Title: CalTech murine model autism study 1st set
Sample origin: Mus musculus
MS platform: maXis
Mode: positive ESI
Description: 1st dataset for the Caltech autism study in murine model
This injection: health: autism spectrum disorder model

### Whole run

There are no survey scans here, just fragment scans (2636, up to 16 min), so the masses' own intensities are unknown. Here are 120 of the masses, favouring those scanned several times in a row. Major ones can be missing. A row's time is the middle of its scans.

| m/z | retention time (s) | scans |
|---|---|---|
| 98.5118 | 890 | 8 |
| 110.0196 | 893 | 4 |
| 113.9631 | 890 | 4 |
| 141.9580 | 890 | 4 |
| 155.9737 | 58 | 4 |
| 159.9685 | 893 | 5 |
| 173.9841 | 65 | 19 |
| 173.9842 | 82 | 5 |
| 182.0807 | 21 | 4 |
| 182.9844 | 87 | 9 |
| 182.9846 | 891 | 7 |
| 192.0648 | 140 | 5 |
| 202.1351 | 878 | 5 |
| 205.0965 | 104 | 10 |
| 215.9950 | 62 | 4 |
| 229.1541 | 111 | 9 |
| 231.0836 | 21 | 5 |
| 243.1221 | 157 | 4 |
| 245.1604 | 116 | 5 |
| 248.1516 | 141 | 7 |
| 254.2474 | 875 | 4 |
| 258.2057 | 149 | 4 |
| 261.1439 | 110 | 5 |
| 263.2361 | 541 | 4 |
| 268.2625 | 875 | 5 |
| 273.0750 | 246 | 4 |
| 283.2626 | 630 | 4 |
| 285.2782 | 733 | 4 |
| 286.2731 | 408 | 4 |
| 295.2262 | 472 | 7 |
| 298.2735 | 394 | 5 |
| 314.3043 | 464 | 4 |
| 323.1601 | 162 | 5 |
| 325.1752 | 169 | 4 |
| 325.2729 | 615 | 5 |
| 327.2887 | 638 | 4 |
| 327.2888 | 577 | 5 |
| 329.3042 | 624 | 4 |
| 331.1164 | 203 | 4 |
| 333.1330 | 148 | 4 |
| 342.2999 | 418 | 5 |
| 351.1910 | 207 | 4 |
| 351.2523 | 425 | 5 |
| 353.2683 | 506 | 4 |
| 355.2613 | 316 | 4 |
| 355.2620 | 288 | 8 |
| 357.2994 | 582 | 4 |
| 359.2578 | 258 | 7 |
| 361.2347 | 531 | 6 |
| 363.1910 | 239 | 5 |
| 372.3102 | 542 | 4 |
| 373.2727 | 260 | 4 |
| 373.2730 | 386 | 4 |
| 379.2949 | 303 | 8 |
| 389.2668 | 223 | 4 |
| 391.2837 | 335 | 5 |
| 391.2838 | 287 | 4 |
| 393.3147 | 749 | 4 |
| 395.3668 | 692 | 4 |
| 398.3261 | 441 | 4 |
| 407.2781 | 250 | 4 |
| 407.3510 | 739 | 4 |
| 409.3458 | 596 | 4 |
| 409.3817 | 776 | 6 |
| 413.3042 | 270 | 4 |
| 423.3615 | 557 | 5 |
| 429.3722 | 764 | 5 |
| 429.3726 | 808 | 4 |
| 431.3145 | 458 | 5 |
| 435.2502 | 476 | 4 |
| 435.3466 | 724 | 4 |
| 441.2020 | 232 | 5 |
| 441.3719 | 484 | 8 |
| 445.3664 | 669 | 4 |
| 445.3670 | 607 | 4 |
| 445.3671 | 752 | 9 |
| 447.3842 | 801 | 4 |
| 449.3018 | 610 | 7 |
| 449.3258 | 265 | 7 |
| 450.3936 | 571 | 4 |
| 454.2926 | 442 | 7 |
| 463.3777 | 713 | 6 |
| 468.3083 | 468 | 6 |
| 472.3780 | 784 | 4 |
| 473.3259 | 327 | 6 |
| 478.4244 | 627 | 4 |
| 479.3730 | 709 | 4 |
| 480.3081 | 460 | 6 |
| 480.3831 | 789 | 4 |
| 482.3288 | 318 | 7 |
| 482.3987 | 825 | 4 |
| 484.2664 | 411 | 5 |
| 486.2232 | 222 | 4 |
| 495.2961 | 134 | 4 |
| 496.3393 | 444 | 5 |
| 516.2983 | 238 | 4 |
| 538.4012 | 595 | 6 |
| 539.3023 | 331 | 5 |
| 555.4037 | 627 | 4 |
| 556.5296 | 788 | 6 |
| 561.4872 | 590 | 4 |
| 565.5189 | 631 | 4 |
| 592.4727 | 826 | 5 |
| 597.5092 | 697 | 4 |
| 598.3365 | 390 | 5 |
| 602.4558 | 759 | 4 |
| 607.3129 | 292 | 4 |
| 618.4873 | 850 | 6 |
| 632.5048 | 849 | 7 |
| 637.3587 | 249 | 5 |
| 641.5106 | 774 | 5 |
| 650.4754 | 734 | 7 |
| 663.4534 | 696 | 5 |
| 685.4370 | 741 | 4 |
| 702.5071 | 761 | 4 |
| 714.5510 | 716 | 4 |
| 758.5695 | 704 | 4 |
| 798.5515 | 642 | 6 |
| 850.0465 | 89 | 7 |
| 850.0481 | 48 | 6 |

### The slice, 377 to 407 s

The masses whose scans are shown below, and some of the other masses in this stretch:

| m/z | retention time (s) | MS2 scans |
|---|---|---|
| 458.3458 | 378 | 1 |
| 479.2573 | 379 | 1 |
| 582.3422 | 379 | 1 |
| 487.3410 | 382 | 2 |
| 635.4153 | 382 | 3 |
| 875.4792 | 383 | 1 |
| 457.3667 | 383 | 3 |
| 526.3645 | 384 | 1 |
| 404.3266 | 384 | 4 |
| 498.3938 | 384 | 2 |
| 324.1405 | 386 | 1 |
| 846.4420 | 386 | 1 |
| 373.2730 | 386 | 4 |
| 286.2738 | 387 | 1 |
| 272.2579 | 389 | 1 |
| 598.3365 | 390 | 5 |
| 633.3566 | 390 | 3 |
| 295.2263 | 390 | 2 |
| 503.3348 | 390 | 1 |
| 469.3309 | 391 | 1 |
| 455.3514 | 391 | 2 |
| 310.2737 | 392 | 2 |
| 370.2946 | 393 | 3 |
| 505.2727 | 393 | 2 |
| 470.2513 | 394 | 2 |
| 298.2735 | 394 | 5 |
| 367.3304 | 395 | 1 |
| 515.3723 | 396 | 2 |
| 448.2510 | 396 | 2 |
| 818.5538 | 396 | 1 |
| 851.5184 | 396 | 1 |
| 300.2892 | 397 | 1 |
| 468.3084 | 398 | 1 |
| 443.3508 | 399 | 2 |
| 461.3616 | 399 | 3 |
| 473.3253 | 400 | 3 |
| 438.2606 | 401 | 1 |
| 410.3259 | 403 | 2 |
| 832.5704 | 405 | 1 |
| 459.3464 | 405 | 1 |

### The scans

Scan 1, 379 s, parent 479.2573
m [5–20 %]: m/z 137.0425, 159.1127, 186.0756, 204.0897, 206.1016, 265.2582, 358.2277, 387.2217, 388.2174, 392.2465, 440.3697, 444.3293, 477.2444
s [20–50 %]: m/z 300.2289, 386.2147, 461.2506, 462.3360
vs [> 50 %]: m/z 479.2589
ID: Small ions: 159.1127 C7H15N2O2+. No confident formula. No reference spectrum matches.

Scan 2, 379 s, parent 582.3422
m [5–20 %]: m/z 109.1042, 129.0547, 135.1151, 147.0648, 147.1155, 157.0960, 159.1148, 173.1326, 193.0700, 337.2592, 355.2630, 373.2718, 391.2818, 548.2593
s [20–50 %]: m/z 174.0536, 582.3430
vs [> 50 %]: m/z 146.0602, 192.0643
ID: Ranked ion formulas (unconfirmed): C34H48NO7+ 0.52. If C34H48NO7+: peaks explained: 192.0643 C10H10NO3+, 174.0536 C10H8NO2+, 146.0602 C9H8NO+. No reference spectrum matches.

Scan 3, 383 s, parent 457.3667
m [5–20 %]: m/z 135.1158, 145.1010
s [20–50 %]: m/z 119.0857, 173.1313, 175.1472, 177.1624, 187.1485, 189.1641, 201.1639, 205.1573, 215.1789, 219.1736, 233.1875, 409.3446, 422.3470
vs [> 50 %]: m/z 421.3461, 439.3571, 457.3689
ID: Fragments: 439.3571 C30H47O2+, 421.3461 C30H45O+, 409.3446 C29H45O+, 205.1573 C14H21O+, 187.1485 C14H19+, 175.1472 C13H19+. Ion formula C30H49O3+; adduct and structure open. Confidence 1.00.

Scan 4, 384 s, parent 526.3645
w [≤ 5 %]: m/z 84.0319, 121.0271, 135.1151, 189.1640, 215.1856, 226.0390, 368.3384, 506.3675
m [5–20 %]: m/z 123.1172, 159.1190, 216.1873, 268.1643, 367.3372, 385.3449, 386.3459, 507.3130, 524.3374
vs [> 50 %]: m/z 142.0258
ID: Mass differences fit C2H8NO4P to 385.3449. Small ions: 123.1172 C9H15+. No confident formula. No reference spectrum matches.

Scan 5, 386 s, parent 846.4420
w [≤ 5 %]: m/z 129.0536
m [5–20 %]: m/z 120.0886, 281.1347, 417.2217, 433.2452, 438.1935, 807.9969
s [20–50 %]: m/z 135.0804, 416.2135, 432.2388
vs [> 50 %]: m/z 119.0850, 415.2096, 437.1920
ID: Small ions: 135.0804 C9H11O+, 119.0850 C9H11+. No confident formula. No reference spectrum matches.

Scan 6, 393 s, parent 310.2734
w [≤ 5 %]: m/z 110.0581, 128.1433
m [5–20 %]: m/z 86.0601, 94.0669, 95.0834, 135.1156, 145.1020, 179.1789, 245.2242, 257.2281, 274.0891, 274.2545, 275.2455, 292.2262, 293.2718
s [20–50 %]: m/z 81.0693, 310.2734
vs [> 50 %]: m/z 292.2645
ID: Ion formula C19H36NO2+; adduct and structure open. This scan alone may not settle the call.

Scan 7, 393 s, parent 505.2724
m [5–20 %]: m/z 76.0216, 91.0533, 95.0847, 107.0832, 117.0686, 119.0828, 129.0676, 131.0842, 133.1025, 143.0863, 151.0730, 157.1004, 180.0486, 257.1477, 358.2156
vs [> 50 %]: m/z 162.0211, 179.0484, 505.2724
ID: Small ions: 157.1004 C12H13+, 95.0847 C7H11+, 91.0533 C7H7+. No confident formula. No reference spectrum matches.

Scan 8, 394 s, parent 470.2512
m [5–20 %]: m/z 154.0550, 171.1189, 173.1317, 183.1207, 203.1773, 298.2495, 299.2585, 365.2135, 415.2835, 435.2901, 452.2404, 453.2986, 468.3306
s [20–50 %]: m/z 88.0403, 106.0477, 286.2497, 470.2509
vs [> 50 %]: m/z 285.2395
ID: Mass differences fit H2O to 452.2404. Fragment formulas: 452.2404 C20H39NO8P+, 299.2585 C18H35O3+, 173.1317 C13H17+. Tentative composition C20H41NO9P+.

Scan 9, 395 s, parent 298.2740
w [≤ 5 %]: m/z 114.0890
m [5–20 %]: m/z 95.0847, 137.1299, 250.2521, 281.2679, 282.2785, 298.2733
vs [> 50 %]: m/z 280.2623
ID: Mass differences fit H2O to 280.2623. Ion formula C18H36NO2+; adduct and structure open. This scan alone may not settle the call. Confidence 0.97.

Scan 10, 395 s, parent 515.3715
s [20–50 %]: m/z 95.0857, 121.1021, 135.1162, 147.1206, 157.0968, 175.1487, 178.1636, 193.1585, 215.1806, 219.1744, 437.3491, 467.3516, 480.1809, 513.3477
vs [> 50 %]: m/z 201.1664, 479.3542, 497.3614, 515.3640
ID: Mass differences fit H2O to 497.3614. Small ions: 157.0968 C7H13N2O2+, 135.1162 C10H15+, 95.0857 C7H11+. No confident formula. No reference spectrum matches.

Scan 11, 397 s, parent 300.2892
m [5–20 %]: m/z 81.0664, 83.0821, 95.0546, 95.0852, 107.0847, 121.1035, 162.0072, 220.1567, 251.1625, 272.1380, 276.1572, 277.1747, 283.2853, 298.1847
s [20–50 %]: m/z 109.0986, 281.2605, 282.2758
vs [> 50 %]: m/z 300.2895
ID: Peaks explained: 107.0847 C8H11+, 95.0852 C7H11+. Ion formula C18H38NO2+; adduct and structure open.

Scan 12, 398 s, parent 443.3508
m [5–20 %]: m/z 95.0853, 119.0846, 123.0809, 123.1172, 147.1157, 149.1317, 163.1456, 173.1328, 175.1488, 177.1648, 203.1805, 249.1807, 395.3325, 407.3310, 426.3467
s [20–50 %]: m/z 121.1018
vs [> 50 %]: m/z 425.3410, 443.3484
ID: Fragment formulas: 425.3410 C29H45O2+, 407.3310 C29H43O+, 149.1317 C11H17+, 147.1157 C11H15+, 123.0809 C8H11O+, 95.0853 C7H11+. Ion formula C29H47O3+; adduct and structure open. Confidence 1.00.

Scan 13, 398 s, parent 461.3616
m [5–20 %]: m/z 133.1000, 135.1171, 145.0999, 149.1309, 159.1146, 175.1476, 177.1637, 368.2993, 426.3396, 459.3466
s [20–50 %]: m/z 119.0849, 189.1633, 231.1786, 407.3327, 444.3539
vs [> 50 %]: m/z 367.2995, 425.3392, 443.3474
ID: Mass differences fit 2 H2O to 425.3392. Tentative composition C29H49O4+. This scan alone may not settle the call. Confidence 0.86.

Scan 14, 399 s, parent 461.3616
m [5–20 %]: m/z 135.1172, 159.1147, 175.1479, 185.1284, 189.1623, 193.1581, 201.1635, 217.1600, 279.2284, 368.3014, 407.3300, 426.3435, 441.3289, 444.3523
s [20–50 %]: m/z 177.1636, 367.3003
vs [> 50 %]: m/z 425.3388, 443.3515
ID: Mass differences fit H2O to 443.3515, 2 H2O to 425.3388, 3 H2O to 407.3300. Assigned product ions: 443.3515 C29H47O3+, 425.3388 C29H45O2+, 407.3300 C29H43O+, 189.1623 C14H21+, 177.1636 C13H21+, 175.1479 C13H19+. C29H49O4+; most likely C29H48O4 as [M+H]+. No structure assigned. Confidence 0.82.

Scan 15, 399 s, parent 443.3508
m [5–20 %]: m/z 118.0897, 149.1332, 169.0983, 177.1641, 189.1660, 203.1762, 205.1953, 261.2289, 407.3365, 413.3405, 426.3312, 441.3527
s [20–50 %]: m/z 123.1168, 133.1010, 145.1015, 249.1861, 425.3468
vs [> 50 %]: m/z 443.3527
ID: Mass differences fit CH2O to 413.3405. Fragments: 177.1641 C13H21+, 145.1015 C11H13+, 133.1010 C10H13+, 123.1168 C9H15+. Ion formula C29H47O3+; adduct and structure open.

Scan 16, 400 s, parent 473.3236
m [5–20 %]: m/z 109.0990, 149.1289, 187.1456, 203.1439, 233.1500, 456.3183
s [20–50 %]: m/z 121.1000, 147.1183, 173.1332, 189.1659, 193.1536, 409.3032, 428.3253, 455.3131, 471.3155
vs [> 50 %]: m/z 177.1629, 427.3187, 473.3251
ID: Mass differences fit H2O to 455.3131, CH2O2 to 427.3187. Ion formula C29H45O5+; adduct and structure open. This scan alone may not settle the call.

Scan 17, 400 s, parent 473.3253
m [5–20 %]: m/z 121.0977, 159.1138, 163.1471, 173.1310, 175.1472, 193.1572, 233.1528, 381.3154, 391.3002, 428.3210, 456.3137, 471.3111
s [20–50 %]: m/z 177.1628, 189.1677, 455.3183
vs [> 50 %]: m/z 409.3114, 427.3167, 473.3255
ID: Tentative composition C29H45O5+. This scan alone may not settle the call.

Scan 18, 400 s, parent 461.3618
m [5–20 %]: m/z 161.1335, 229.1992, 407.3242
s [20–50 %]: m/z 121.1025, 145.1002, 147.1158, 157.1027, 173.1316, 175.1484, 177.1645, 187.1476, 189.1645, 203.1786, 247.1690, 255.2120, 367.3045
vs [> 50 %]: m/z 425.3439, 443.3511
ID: Mass differences fit H2O to 443.3511. Ion formula C29H49O4+; adduct and structure open.

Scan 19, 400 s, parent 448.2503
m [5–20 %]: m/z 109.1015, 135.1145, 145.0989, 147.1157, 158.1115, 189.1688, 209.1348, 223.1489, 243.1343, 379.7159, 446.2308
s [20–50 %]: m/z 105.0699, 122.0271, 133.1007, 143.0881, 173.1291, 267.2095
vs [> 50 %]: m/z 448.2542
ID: Small ions: 147.1157 C11H15+, 133.1007 C10H13+, 109.1015 C8H13+, 105.0699 C8H9+. No confident formula. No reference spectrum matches.

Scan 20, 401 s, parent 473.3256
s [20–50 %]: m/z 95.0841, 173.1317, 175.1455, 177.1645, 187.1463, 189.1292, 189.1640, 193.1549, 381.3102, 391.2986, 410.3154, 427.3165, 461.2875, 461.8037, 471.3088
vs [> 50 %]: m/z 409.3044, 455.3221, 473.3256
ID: Fragments: 391.2986 C28H39O+, 189.1640 C14H21+, 173.1317 C13H17+. Tentative composition C29H45O5+.

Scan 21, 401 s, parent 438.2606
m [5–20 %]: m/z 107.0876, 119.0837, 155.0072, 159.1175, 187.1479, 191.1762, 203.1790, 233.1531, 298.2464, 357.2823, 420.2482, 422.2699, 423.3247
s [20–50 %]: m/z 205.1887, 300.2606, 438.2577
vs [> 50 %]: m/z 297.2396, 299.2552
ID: Fragment formulas: 420.2482 C20H39NO6P+, 203.1790 C15H23+, 187.1479 C14H19+. Fragments are those of a lysophosphatidylethanolamine. Mass fits LPE 15:1, C20H40NO7P, as [M+H]+.

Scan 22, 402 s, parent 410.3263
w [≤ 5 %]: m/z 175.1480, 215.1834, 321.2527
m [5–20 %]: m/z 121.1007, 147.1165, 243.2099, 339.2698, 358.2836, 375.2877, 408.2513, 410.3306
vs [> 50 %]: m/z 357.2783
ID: Mass differences fit H2O + NH3 to 375.2877. [M+NH4]+ of C24H40O4; a weak lead is ChenoDeoxyCholic acid, CC(CCC(=O)O)C1CCC2C3C(O)CC4CC(O)CCC4(C)C3CCC12C or something close to it. Confidence 0.52. Likely class: Steroids and steroid derivatives. This scan alone may not settle the call.
Candidates for C24H40O4 [M+NH4]+, with the chance of each: ChenoDeoxyCholic acid, CC(CCC(=O)O)C1CCC2C3C(O)CC4CC(O)CCC4(C)C3CCC12C (9%) | Hyodeoxycholic acid, CC(CCC(=O)O)C1CCC2C3CC(O)C4CC(O)CCC4(C)C3CCC12C (6%) | Deoxycholic acid, CC(CCC(=O)O)C1CCC2C3CCC4CC(O)CCC4(C)C3CC(O)C12C (4%) | other (81%)

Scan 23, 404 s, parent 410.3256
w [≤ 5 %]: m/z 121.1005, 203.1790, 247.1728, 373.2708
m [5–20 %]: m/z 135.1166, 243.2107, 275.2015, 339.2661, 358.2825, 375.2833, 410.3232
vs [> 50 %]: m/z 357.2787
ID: Fragment formulas: 357.2787 C24H37O2+, 339.2661 C24H35O+, 135.1166 C10H15+. Ion formula C24H44NO4+; adduct and structure open. Confidence 1.00. Likely class: Steroids and steroid derivatives.
Candidates for C24H40O4 [M+NH4]+, with the chance of each: ChenoDeoxyCholic acid, CC(CCC(=O)O)C1CCC2C3C(O)CC4CC(O)CCC4(C)C3CCC12C (7%) | Hyodeoxycholic acid, CC(CCC(=O)O)C1CCC2C3CC(O)C4CC(O)CCC4(C)C3CCC12C (6%) | other (87%)

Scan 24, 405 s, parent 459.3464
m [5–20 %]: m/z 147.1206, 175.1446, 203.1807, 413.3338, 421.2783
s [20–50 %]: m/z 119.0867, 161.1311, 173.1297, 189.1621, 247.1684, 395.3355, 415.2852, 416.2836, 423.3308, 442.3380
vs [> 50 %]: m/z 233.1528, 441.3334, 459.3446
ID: Assigned product ions: 441.3334 C29H45O3+, 233.1528 C15H21O2+. Ion formula C29H47O4+; adduct and structure open.

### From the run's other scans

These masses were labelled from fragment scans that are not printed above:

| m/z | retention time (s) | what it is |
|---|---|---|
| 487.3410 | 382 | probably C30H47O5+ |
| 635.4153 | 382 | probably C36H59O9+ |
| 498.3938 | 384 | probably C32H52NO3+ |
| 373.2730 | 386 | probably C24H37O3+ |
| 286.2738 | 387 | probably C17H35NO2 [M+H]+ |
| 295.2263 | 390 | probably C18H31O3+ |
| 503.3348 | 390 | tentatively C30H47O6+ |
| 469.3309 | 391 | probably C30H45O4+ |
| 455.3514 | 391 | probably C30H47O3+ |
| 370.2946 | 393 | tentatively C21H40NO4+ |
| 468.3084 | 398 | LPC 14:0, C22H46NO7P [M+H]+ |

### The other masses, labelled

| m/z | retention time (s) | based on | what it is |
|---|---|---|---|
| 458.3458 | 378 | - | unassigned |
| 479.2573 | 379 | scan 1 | unassigned |
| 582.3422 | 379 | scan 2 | unassigned |
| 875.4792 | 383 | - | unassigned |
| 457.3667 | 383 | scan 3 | C30H49O3+ |
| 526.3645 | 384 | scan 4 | unassigned |
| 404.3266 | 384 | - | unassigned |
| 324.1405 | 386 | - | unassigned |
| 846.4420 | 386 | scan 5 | unassigned |
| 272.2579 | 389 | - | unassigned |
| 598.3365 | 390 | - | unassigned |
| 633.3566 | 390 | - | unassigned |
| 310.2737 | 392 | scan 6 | probably C19H36NO2+ |
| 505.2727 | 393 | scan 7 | unassigned |
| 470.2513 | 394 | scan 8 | tentatively C20H41NO9P+ |
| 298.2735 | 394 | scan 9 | probably C18H36NO2+ |
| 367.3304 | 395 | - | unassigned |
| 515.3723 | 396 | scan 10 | unassigned |
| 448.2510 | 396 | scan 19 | unassigned |
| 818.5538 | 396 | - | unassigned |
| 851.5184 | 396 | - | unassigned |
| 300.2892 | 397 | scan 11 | probably C18H38NO2+ |
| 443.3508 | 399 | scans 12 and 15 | C29H47O3+ |
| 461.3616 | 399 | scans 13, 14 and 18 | probably C29H48O4 [M+H]+ |
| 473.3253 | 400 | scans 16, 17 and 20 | probably C29H45O5+ |
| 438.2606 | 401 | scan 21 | LPE 15:1, C20H40NO7P [M+H]+ |
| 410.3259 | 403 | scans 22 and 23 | tentatively ChenoDeoxyCholic acid or an isomer, C24H40O4 [M+NH4]+ |
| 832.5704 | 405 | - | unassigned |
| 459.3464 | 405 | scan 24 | probably C29H47O4+ |